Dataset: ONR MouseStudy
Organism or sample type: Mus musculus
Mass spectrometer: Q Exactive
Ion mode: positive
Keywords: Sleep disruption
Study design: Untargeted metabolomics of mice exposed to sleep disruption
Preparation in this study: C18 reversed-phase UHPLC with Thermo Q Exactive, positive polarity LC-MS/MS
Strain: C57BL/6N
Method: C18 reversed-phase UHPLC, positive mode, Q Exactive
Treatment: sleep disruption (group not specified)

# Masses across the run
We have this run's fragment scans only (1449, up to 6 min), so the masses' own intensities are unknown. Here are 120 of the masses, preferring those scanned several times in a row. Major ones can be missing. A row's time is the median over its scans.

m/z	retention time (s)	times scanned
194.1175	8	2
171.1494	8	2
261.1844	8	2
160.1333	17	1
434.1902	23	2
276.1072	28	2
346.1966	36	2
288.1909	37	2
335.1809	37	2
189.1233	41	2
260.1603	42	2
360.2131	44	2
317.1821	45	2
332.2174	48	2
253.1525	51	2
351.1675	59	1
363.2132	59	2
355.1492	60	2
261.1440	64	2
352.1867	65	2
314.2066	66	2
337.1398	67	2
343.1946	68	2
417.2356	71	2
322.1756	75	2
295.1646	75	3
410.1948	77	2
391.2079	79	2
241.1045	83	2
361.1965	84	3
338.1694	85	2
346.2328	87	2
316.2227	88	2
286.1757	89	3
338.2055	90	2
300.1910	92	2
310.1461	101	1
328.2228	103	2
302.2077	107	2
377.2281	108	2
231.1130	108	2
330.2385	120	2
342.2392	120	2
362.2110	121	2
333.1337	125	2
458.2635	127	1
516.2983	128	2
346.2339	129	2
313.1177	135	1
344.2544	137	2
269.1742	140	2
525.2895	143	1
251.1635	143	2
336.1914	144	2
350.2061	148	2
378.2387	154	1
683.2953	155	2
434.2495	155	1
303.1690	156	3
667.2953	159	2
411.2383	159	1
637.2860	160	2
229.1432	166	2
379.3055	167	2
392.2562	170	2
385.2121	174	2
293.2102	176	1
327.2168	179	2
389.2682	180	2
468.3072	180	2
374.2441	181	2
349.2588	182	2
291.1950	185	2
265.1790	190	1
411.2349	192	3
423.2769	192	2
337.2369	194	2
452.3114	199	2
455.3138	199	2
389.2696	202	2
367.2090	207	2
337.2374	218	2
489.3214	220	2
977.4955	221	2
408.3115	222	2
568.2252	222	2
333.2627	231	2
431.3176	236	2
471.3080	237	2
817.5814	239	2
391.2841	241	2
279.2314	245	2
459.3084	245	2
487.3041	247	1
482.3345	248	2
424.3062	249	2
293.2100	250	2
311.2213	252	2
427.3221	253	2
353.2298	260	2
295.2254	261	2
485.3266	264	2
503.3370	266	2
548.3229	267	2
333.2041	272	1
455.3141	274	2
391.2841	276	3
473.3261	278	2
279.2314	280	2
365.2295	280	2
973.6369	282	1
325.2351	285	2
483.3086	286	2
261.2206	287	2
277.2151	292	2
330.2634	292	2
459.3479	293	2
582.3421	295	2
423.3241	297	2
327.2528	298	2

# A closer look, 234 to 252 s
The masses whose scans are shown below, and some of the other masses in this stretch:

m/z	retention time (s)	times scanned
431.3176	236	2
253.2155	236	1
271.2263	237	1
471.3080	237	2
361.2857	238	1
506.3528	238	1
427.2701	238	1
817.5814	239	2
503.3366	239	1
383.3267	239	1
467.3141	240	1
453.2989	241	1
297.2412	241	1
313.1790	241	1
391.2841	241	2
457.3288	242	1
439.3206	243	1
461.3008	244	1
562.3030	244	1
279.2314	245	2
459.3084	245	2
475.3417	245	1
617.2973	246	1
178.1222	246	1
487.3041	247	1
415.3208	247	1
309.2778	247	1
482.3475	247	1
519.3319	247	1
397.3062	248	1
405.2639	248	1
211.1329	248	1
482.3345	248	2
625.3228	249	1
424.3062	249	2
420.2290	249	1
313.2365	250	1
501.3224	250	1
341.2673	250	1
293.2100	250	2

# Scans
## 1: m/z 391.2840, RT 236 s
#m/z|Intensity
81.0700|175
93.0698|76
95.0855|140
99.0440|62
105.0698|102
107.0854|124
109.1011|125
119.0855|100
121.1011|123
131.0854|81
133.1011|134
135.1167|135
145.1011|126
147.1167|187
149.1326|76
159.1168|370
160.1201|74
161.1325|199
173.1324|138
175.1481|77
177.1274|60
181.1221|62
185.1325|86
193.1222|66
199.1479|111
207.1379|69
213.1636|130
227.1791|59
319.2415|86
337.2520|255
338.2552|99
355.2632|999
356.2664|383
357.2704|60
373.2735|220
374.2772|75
Ion C24H39O4+, likely [M+H]+ of C24H38O4; structure open. Confidence 0.81.
Annotated peaks: 81.0700: C6H9+; 93.0698: C7H9+; 95.0855: C7H11+; 99.0440: C5H7O2+; 105.0698: C8H9+; 107.0854: C8H11+; 109.1011: C8H13+; 119.0855: C9H11+; 131.0854: C10H11+; 135.1167: C10H15+; 145.1011: C11H13+; 147.1167: C11H15+; 149.1326: C11H17+; 159.1168: C12H15+; 161.1325: C12H17+; 173.1324: C13H17+; 175.1481: C13H19+; 177.1274: C12H17O+; 181.1221: C11H17O2+; 185.1325: C14H17+; 193.1222: C12H17O2+; 199.1479: C15H19+; 207.1379: C13H19O2+; 213.1636: C16H21+; 227.1791: C17H23+; 319.2415: C24H31+; 337.2520: C24H33O+; 355.2632: C24H35O2+; 373.2735: C24H37O3+
Candidates for C24H38O4 [M+H]+, with the chance of each: 3beta,6beta-Dihydroxychol-4-en-24-oic Acid, CC(CCC(=O)O)C1CCC2C3CC(O)C4=CC(O)CCC4(C)C3CCC12C 0.06; 3beta,7beta-Dihydroxychol-5-en-24-oic Acid, CC(CCC(=O)O)C1CCC2C3C(O)C=C4CC(O)CCC4(C)C3CCC12C 0.06; something else 0.88

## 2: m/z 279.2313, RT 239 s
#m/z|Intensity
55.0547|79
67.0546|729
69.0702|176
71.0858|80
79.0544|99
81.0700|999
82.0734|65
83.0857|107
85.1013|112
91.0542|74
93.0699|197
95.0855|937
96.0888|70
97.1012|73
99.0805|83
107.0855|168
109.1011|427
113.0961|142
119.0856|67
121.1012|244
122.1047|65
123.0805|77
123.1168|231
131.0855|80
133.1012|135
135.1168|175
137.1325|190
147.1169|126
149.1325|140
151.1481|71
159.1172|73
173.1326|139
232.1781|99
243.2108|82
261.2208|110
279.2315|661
The ion is C18H31O2+. Confidence 1.00. Class: Fatty Acyls.
Annotated peaks: 55.0547: C4H7+; 67.0546: C5H7+; 69.0702: C5H9+; 71.0858: C5H11+; 79.0544: C6H7+; 81.0700: C6H9+; 83.0857: C6H11+; 85.1013: C6H13+; 91.0542: C7H7+; 93.0699: C7H9+; 95.0855: C7H11+; 97.1012: C7H13+; 99.0805: C6H11O+; 107.0855: C8H11+; 109.1011: C8H13+; 113.0961: C7H13O+; 119.0856: C9H11+; 123.0805: C8H11O+; 123.1168: C9H15+; 131.0855: C10H11+; 135.1168: C10H15+; 137.1325: C10H17+; 147.1169: C11H15+; 149.1325: C11H17+; 151.1481: C11H19+; 243.2108: C18H27+; 261.2208: C18H29O+; 279.2315: precursor

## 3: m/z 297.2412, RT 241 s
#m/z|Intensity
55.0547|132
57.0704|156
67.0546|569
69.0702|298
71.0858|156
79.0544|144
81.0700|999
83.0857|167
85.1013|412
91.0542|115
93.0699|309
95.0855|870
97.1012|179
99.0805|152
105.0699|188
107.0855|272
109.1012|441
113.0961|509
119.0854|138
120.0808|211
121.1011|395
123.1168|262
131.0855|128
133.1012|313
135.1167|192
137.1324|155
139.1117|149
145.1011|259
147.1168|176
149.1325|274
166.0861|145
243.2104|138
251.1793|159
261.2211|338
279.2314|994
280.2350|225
Lipid FA 18:1;O2 (C18H34O4, [M+H-H2O]+), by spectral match. Class: fatty acid.
Annotated peaks: 55.0547: C4H7+; 57.0704: C4H9+; 67.0546: C5H7+; 69.0702: C5H9+; 71.0858: C5H11+; 79.0544: C6H7+; 81.0700: C6H9+; 83.0857: C6H11+; 85.1013: C6H13+; 91.0542: C7H7+; 93.0699: C7H9+; 95.0855: C7H11+; 97.1012: C7H13+; 99.0805: C6H11O+; 105.0699: C8H9+; 107.0855: C8H11+; 109.1012: C8H13+; 113.0961: C7H13O+; 119.0854: C9H11+; 123.1168: C9H15+; 131.0855: C10H11+; 135.1167: C10H15+; 137.1324: C10H17+; 145.1011: C11H13+; 147.1168: C11H15+; 149.1325: C11H17+; 243.2104: C18H27+; 261.2211: C18H29O+; 279.2314: C18H31O2+

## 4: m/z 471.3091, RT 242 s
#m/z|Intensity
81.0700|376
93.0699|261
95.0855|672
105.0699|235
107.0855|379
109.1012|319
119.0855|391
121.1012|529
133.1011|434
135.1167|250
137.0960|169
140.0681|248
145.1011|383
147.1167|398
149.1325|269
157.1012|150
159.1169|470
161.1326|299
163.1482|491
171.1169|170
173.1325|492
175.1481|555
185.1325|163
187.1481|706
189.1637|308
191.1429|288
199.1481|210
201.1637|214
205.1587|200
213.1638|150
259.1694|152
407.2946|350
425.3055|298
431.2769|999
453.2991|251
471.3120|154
Ion C29H43O5+, likely [M+H]+ of C29H42O5; structure open. Confidence 0.84.
Annotated peaks: 81.0700: C6H9+; 93.0699: C7H9+; 95.0855: C7H11+; 105.0699: C8H9+; 107.0855: C8H11+; 109.1012: C8H13+; 119.0855: C9H11+; 135.1167: C10H15+; 137.0960: C9H13O+; 145.1011: C11H13+; 147.1167: C11H15+; 149.1325: C11H17+; 157.1012: C12H13+; 159.1169: C12H15+; 161.1326: C12H17+; 163.1482: C12H19+; 171.1169: C13H15+; 173.1325: C13H17+; 175.1481: C13H19+; 185.1325: C14H17+; 187.1481: C14H19+; 189.1637: C14H21+; 191.1429: C13H19O+; 199.1481: C15H19+; 201.1637: C15H21+; 205.1587: C14H21O+; 213.1638: C16H21+; 259.1694: C17H23O2+; 407.2946: C28H39O2+; 425.3055: C28H41O3+; 431.2769: C26H39O5+; 453.2991: C29H41O4+; 471.3120: precursor

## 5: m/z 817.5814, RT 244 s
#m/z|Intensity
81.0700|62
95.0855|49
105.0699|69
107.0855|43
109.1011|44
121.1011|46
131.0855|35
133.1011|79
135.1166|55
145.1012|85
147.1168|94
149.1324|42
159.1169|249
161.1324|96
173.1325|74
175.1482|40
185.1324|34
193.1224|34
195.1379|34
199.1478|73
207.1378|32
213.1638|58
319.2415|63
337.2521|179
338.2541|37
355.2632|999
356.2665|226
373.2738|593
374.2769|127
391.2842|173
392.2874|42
The ion is C48H81O10+. Confidence 1.00. Class: Steroids and steroid derivatives.
Annotated peaks: 81.0700: C6H9+; 95.0855: C7H11+; 105.0699: C8H9+; 107.0855: C8H11+; 109.1011: C8H13+; 135.1166: C10H15+; 145.1012: C11H13+; 147.1168: C11H15+; 149.1324: C11H17+; 159.1169: C12H15+; 161.1324: C12H17+; 173.1325: C13H17+; 199.1478: C15H19+; 213.1638: C16H21+; 319.2415: C24H31+; 337.2521: C24H33O+; 355.2632: C24H35O2+; 373.2738: C24H37O3+; 391.2842: C24H39O4+

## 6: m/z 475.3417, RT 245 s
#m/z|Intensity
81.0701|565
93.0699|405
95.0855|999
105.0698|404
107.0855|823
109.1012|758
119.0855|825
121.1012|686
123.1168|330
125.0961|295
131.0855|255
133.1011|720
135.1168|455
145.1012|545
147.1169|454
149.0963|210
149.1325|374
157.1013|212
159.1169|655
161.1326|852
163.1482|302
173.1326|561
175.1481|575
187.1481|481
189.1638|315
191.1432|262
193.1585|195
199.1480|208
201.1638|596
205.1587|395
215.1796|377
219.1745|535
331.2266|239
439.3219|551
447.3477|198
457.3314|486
The ion is C29H47O5+. Confidence 0.99.
Annotated peaks: 81.0701: C6H9+; 93.0699: C7H9+; 95.0855: C7H11+; 105.0698: C8H9+; 107.0855: C8H11+; 109.1012: C8H13+; 119.0855: C9H11+; 123.1168: C9H15+; 125.0961: C8H13O+; 131.0855: C10H11+; 135.1168: C10H15+; 145.1012: C11H13+; 147.1169: C11H15+; 149.0963: C10H13O+; 149.1325: C11H17+; 157.1013: C12H13+; 159.1169: C12H15+; 161.1326: C12H17+; 163.1482: C12H19+; 173.1326: C13H17+; 175.1481: C13H19+; 187.1481: C14H19+; 189.1638: C14H21+; 191.1432: C13H19O+; 193.1585: C13H21O+; 199.1480: C15H19+; 201.1638: C15H21+; 205.1587: C14H21O+; 215.1796: C16H23+; 219.1745: C15H23O+; 331.2266: C21H31O3+; 439.3219: C29H43O3+; 447.3477: C28H47O4+; 457.3314: C29H45O4+

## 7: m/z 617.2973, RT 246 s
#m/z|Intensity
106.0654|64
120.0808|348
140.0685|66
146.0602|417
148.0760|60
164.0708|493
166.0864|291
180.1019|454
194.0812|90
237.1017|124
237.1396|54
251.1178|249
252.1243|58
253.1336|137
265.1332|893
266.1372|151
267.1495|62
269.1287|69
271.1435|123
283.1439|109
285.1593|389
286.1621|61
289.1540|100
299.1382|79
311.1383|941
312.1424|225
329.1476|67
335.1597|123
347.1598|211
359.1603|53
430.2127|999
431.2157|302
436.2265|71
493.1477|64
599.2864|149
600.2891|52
Ion C34H41N4O7+, likely [M+H]+ of C34H40N4O7; structure open. Confidence 0.98.
Annotated peaks: 106.0654: C7H8N+; 120.0808: C8H10N+; 146.0602: C9H8NO+; 148.0760: C9H10NO+; 164.0708: C9H10NO2+; 166.0864: C9H12NO2+; 180.1019: C10H14NO2+; 194.0812: C10H12NO3+; 237.1017: C15H13N2O+; 237.1396: C16H17N2+; 251.1178: C16H15N2O+; 252.1243: C13H18NO4+; 253.1336: C16H17N2O+; 265.1332: C17H17N2O+; 267.1495: C17H19N2O+; 269.1287: C16H17N2O2+; 271.1435: C16H19N2O2+; 283.1439: C17H19N2O2+; 285.1593: C17H21N2O2+; 289.1540: C16H21N2O3+; 299.1382: C17H19N2O3+; 311.1383: C18H19N2O3+; 335.1597: C17H23N2O5+; 347.1598: C18H23N2O5+; 359.1603: C19H23N2O5+; 430.2127: C26H28N3O3+; 436.2265: C30H30NO2+; 599.2864: C34H39N4O6+
Candidates for C34H40N4O7 [M+H]+, with the chance of each: C=CC1=C(C)C(Cc2[nH]c(C3c4[nH]c(Cc5[nH]c(C=O)c(C)c5CC)c(C)c4C(O)C3C(=O)O)c(CCC(=O)O)c2C)NC1=O (in silico) 0.11; something else 0.89

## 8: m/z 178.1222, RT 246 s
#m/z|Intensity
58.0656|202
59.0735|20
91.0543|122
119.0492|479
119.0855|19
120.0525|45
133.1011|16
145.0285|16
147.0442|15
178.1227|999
The ion is C11H16NO+. Confidence 1.00.
Annotated peaks: 58.0656: C3H8N+; 91.0543: C7H7+; 119.0492: C8H7O+; 178.1227: precursor
Candidates for C11H16NO [M]+, with the chance of each: (3-formylphenyl)methyl-trimethylazanium, C[N+](C)(C)Cc1cccc(C=O)c1 0.34; (2-formylphenyl)methyl-trimethylazanium, C[N+](C)(C)Cc1ccccc1C=O 0.27; trimethyl(phenacyl)azanium, C[N+](C)(C)CC(=O)c1ccccc1 0.16; (4-formylphenyl)methyl-trimethylazanium, C[N+](C)(C)Cc1ccc(C=O)cc1 0.04; something else 0.19

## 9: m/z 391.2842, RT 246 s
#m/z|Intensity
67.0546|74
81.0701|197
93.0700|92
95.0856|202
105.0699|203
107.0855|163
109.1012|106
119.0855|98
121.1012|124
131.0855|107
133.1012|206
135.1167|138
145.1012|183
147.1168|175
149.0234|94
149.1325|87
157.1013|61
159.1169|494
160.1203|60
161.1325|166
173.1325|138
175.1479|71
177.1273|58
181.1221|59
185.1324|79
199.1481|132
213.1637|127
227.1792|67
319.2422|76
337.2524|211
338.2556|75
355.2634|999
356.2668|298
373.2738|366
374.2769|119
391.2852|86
The ion is C24H39O4+. Confidence 1.00.
Annotated peaks: 67.0546: C5H7+; 81.0701: C6H9+; 93.0700: C7H9+; 95.0856: C7H11+; 105.0699: C8H9+; 107.0855: C8H11+; 109.1012: C8H13+; 119.0855: C9H11+; 131.0855: C10H11+; 135.1167: C10H15+; 145.1012: C11H13+; 147.1168: C11H15+; 149.0234: C8H5O3+; 149.1325: C11H17+; 157.1013: C12H13+; 159.1169: C12H15+; 161.1325: C12H17+; 173.1325: C13H17+; 175.1479: C13H19+; 177.1273: C12H17O+; 181.1221: C11H17O2+; 185.1324: C14H17+; 199.1481: C15H19+; 213.1637: C16H21+; 227.1792: C17H23+; 319.2422: C24H31+; 337.2524: C24H33O+; 355.2634: C24H35O2+; 373.2738: C24H37O3+; 391.2852: precursor

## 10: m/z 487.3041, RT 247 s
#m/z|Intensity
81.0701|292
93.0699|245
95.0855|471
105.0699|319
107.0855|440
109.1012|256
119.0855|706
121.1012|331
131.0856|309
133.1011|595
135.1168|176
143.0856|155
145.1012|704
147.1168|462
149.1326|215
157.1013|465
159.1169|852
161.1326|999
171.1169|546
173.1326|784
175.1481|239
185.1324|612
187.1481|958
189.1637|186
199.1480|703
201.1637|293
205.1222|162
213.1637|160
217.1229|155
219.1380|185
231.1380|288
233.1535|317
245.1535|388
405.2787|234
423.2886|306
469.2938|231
Level 3: related to the [M+H]+ ion of ilexgeninA, CC1CCC2(C(=O)O)CCC3(C)C(=CCC4C5(C)CCC(O)C(C)(C(=O)O)C5CCC43C)C2C1(C)O, with -CH4 (-16.0313 Da). So [M+H]+ of C29H42O6. The scaffold is a hypothesis.
Annotated peaks: 81.0701: C6H9+; 93.0699: C7H9+; 95.0855: C7H11+; 105.0699: C8H9+; 107.0855: C8H11+; 109.1012: C8H13+; 119.0855: C9H11+; 131.0856: C10H11+; 135.1168: C10H15+; 143.0856: C11H11+; 145.1012: C11H13+; 147.1168: C11H15+; 149.1326: C11H17+; 157.1013: C12H13+; 159.1169: C12H15+; 161.1326: C12H17+; 171.1169: C13H15+; 173.1326: C13H17+; 175.1481: C13H19+; 185.1324: C14H17+; 187.1481: C14H19+; 189.1637: C14H21+; 199.1480: C15H19+; 201.1637: C15H21+; 205.1222: C13H17O2+; 213.1637: C16H21+; 219.1380: C14H19O2+; 231.1380: C15H19O2+; 405.2787: C28H37O2+; 423.2886: C28H39O3+; 469.2938: C29H41O5+

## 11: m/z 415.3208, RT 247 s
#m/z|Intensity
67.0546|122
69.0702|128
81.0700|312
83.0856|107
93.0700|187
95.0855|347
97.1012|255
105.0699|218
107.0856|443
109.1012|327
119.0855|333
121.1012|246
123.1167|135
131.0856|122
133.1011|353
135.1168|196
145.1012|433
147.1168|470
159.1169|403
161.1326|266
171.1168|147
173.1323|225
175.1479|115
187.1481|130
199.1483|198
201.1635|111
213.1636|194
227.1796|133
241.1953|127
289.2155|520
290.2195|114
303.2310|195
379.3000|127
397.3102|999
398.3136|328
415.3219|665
The ion is C27H43O3+. Confidence 1.00.
Annotated peaks: 67.0546: C5H7+; 69.0702: C5H9+; 81.0700: C6H9+; 83.0856: C6H11+; 93.0700: C7H9+; 95.0855: C7H11+; 97.1012: C7H13+; 105.0699: C8H9+; 107.0856: C8H11+; 109.1012: C8H13+; 119.0855: C9H11+; 123.1167: C9H15+; 131.0856: C10H11+; 135.1168: C10H15+; 145.1012: C11H13+; 147.1168: C11H15+; 159.1169: C12H15+; 161.1326: C12H17+; 171.1168: C13H15+; 173.1323: C13H17+; 175.1479: C13H19+; 187.1481: C14H19+; 199.1483: C15H19+; 201.1635: C15H21+; 213.1636: C16H21+; 227.1796: C17H23+; 241.1953: C18H25+; 289.2155: C19H29O2+; 303.2310: C20H31O2+; 379.3000: C27H39O+; 397.3102: C27H41O2+; 415.3219: precursor

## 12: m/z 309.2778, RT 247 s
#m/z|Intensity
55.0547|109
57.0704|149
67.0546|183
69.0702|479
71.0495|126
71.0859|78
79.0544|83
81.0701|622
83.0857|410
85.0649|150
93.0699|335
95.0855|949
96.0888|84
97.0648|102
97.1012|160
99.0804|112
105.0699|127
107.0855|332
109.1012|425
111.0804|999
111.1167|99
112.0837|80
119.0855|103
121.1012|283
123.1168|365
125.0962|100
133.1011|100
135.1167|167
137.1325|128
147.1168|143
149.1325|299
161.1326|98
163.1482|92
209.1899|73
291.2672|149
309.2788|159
The ion is C20H37O2+. Confidence 1.00. Class: Fatty Acyls.
Annotated peaks: 55.0547: C4H7+; 57.0704: C4H9+; 67.0546: C5H7+; 69.0702: C5H9+; 71.0495: C4H7O+; 71.0859: C5H11+; 79.0544: C6H7+; 81.0701: C6H9+; 83.0857: C6H11+; 85.0649: C5H9O+; 93.0699: C7H9+; 95.0855: C7H11+; 97.0648: C6H9O+; 97.1012: C7H13+; 99.0804: C6H11O+; 105.0699: C8H9+; 107.0855: C8H11+; 109.1012: C8H13+; 111.0804: C7H11O+; 111.1167: C8H15+; 119.0855: C9H11+; 123.1168: C9H15+; 125.0962: C8H13O+; 135.1167: C10H15+; 137.1325: C10H17+; 147.1168: C11H15+; 149.1325: C11H17+; 161.1326: C12H17+; 163.1482: C12H19+; 209.1899: C14H25O+; 291.2672: C20H35O+; 309.2788: precursor

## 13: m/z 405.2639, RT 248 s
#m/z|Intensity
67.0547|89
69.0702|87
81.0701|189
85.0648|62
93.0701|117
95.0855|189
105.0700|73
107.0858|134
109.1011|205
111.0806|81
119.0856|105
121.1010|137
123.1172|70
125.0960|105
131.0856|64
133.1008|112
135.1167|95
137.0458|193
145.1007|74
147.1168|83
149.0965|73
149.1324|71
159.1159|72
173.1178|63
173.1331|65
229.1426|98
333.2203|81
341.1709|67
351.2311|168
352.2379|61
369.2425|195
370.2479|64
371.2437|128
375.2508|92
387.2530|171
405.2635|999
The ion is C24H37O5+. Confidence 0.99.
Annotated peaks: 67.0547: C5H7+; 69.0702: C5H9+; 81.0701: C6H9+; 85.0648: C5H9O+; 93.0701: C7H9+; 95.0855: C7H11+; 105.0700: C8H9+; 107.0858: C8H11+; 109.1011: C8H13+; 111.0806: C7H11O+; 119.0856: C9H11+; 123.1172: C9H15+; 125.0960: C8H13O+; 131.0856: C10H11+; 135.1167: C10H15+; 145.1007: C11H13+; 147.1168: C11H15+; 149.0965: C10H13O+; 149.1324: C11H17+; 159.1159: C12H15+; 173.1178: C9H17O3+; 173.1331: C13H17+; 229.1426: C12H21O4+; 333.2203: C24H29O+; 351.2311: C24H31O2+; 352.2379: C24H32O2+•; 369.2425: C24H33O3+; 387.2530: C24H35O4+; 405.2635: precursor

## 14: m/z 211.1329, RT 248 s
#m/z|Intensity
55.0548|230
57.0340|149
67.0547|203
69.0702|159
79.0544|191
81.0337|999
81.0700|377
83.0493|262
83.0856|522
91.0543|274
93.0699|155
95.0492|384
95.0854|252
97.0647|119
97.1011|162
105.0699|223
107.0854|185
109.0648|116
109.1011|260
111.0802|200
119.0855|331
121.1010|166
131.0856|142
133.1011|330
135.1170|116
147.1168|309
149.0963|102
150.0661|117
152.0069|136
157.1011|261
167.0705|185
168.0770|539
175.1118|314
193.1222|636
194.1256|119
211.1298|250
The ion is C12H19O3+. Confidence 1.00.
Annotated peaks: 55.0548: C4H7+; 57.0340: C3H5O+; 67.0547: C5H7+; 69.0702: C5H9+; 79.0544: C6H7+; 81.0337: C5H5O+; 81.0700: C6H9+; 83.0493: C5H7O+; 83.0856: C6H11+; 91.0543: C7H7+; 93.0699: C7H9+; 95.0492: C6H7O+; 95.0854: C7H11+; 97.0647: C6H9O+; 97.1011: C7H13+; 105.0699: C8H9+; 107.0854: C8H11+; 109.0648: C7H9O+; 109.1011: C8H13+; 111.0802: C7H11O+; 119.0855: C9H11+; 131.0856: C10H11+; 135.1170: C10H15+; 147.1168: C11H15+; 149.0963: C10H13O+; 157.1011: C12H13+; 167.0705: C9H11O3+; 175.1118: C12H15O+; 193.1222: C12H17O2+
Candidates for C12H18O3 [M+H]+, with the chance of each: 2-furan-octanoic acid, O=C(O)CCCCCCCc1ccco1 0.43; something else 0.57

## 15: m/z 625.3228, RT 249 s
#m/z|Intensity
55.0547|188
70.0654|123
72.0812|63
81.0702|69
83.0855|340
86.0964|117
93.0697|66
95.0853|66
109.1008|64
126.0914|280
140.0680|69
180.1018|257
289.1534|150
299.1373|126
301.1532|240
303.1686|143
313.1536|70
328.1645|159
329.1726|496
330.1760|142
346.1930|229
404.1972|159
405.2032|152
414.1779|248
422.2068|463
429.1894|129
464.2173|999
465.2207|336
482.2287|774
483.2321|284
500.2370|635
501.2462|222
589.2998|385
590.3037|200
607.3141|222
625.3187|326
Ion C33H45N4O8+, likely [M+H]+ of C33H44N4O8; structure open. Confidence 0.97. Class: Tetrapyrroles and derivatives.
Annotated peaks: 55.0547: C4H7+; 70.0654: C4H8N+; 72.0812: C4H10N+; 81.0702: C6H9+; 83.0855: C6H11+; 86.0964: C5H12N+; 93.0697: C7H9+; 95.0853: C7H11+; 109.1008: C8H13+; 126.0914: C7H12NO+; 180.1018: C10H14NO2+; 289.1534: C16H21N2O3+; 299.1373: C17H19N2O3+; 301.1532: C17H21N2O3+; 303.1686: C17H23N2O3+; 313.1536: C18H21N2O3+; 328.1645: C18H22N3O3+; 404.1972: C24H26N3O3+; 405.2032: C21H29N2O6+; 414.1779: C22H26N2O6+•; 422.2068: C24H28N3O4+; 464.2173: C26H30N3O5+; 482.2287: C26H32N3O6+; 500.2370: C26H34N3O7+; 501.2462: C28H37O8+; 589.2998: C33H41N4O6+; 607.3141: C33H43N4O7+; 625.3187: precursor

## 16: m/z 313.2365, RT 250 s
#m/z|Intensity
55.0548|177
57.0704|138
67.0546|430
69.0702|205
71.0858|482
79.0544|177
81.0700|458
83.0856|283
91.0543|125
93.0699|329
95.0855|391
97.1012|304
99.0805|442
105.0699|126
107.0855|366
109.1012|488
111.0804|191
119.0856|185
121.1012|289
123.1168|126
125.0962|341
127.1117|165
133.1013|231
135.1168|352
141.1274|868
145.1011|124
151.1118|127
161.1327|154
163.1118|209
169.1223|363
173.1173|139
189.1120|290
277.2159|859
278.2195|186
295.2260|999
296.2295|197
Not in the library, but it fragments like FA 18:2;O offset by +15.9949 = +O. That gives C18H32O4 ([M+H]+). Most simply an extra oxygen (hydroxylated or oxidized form), position undetermined. The link is tentative.
Annotated peaks: 55.0548: C4H7+; 57.0704: C4H9+; 67.0546: C5H7+; 69.0702: C5H9+; 71.0858: C5H11+; 79.0544: C6H7+; 81.0700: C6H9+; 83.0856: C6H11+; 91.0543: C7H7+; 93.0699: C7H9+; 95.0855: C7H11+; 97.1012: C7H13+; 99.0805: C6H11O+; 105.0699: C8H9+; 107.0855: C8H11+; 109.1012: C8H13+; 111.0804: C7H11O+; 119.0856: C9H11+; 123.1168: C9H15+; 125.0962: C8H13O+; 127.1117: C8H15O+; 135.1168: C10H15+; 145.1011: C11H13+; 151.1118: C10H15O+; 161.1327: C12H17+; 163.1118: C11H15O+; 169.1223: C10H17O2+; 189.1120: C9H17O4+; 277.2159: C18H29O2+; 295.2260: C18H31O3+

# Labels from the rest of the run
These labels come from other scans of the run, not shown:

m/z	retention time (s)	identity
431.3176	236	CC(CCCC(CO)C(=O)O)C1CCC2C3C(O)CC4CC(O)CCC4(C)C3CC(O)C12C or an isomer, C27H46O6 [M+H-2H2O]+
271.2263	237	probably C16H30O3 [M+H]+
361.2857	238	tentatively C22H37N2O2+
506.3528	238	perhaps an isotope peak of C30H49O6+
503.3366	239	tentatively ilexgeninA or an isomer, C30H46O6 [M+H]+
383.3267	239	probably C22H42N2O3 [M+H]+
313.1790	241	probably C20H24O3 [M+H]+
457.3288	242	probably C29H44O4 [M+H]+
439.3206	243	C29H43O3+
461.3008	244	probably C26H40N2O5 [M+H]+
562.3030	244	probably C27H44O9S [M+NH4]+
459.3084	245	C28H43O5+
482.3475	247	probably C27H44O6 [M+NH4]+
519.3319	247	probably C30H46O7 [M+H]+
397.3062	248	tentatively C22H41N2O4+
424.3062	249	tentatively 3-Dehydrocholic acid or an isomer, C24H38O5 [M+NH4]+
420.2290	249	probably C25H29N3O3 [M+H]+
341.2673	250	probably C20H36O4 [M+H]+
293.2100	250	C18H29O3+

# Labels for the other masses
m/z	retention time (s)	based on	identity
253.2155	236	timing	probably [M+H-H2O]+ of the molecule that gives 271.2263 (C16H30O3)
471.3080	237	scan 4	probably C29H42O5 [M+H]+
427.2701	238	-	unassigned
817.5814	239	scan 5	C48H81O10+
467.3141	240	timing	probably [M+H-2H2O]+ of the molecule that gives 503.3366 (tentatively ilexgeninA or an isomer)
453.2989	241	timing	probably [M+H-H2O]+ of the molecule that gives 471.3080 (C29H42O5)
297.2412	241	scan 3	putatively FA 18:1;O2, C18H34O4 [M+H-H2O]+
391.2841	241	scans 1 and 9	probably C24H38O4 [M+H]+
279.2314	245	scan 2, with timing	probably [M+H-2H2O]+ of the molecule that gives 297.2412 (putatively FA 18:1;O2)
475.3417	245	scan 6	C29H47O5+
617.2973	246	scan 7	probably C34H40N4O7 [M+H]+
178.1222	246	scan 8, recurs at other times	C11H16NO+ (perhaps background, or a peak's tail)
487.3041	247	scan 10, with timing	probably C29H42O6 [M+H]+, though it may just be [M+Na]+ of the molecule that gives 482.3475 (C27H44O6)
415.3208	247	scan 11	C27H43O3+
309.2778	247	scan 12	C20H37O2+
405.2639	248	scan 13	C24H37O5+
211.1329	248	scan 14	C12H19O3+
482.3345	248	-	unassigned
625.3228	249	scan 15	probably C33H44N4O8 [M+H]+
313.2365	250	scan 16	probably C18H32O4 [M+H]+
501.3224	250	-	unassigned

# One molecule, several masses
- At 237 s, 2 masses probably come from one molecule, C16H30O3: 271.2263 [M+H]+ and 253.2155 [M+H-H2O]+.
- At 237 s, 2 masses probably come from one molecule, C29H42O5: 471.3080 [M+H]+ and 453.2989 [M+H-H2O]+.
- At 239 s, 2 masses probably come from one molecule, tentatively ilexgeninA or an isomer (C30H46O6): 503.3366 [M+H]+ and 467.3141 [M+H-2H2O]+.
- At 241 s, 2 masses probably come from one molecule, putatively FA 18:1;O2 (C18H34O4): 297.2412 [M+H-H2O]+ and 279.2314 [M+H-2H2O]+.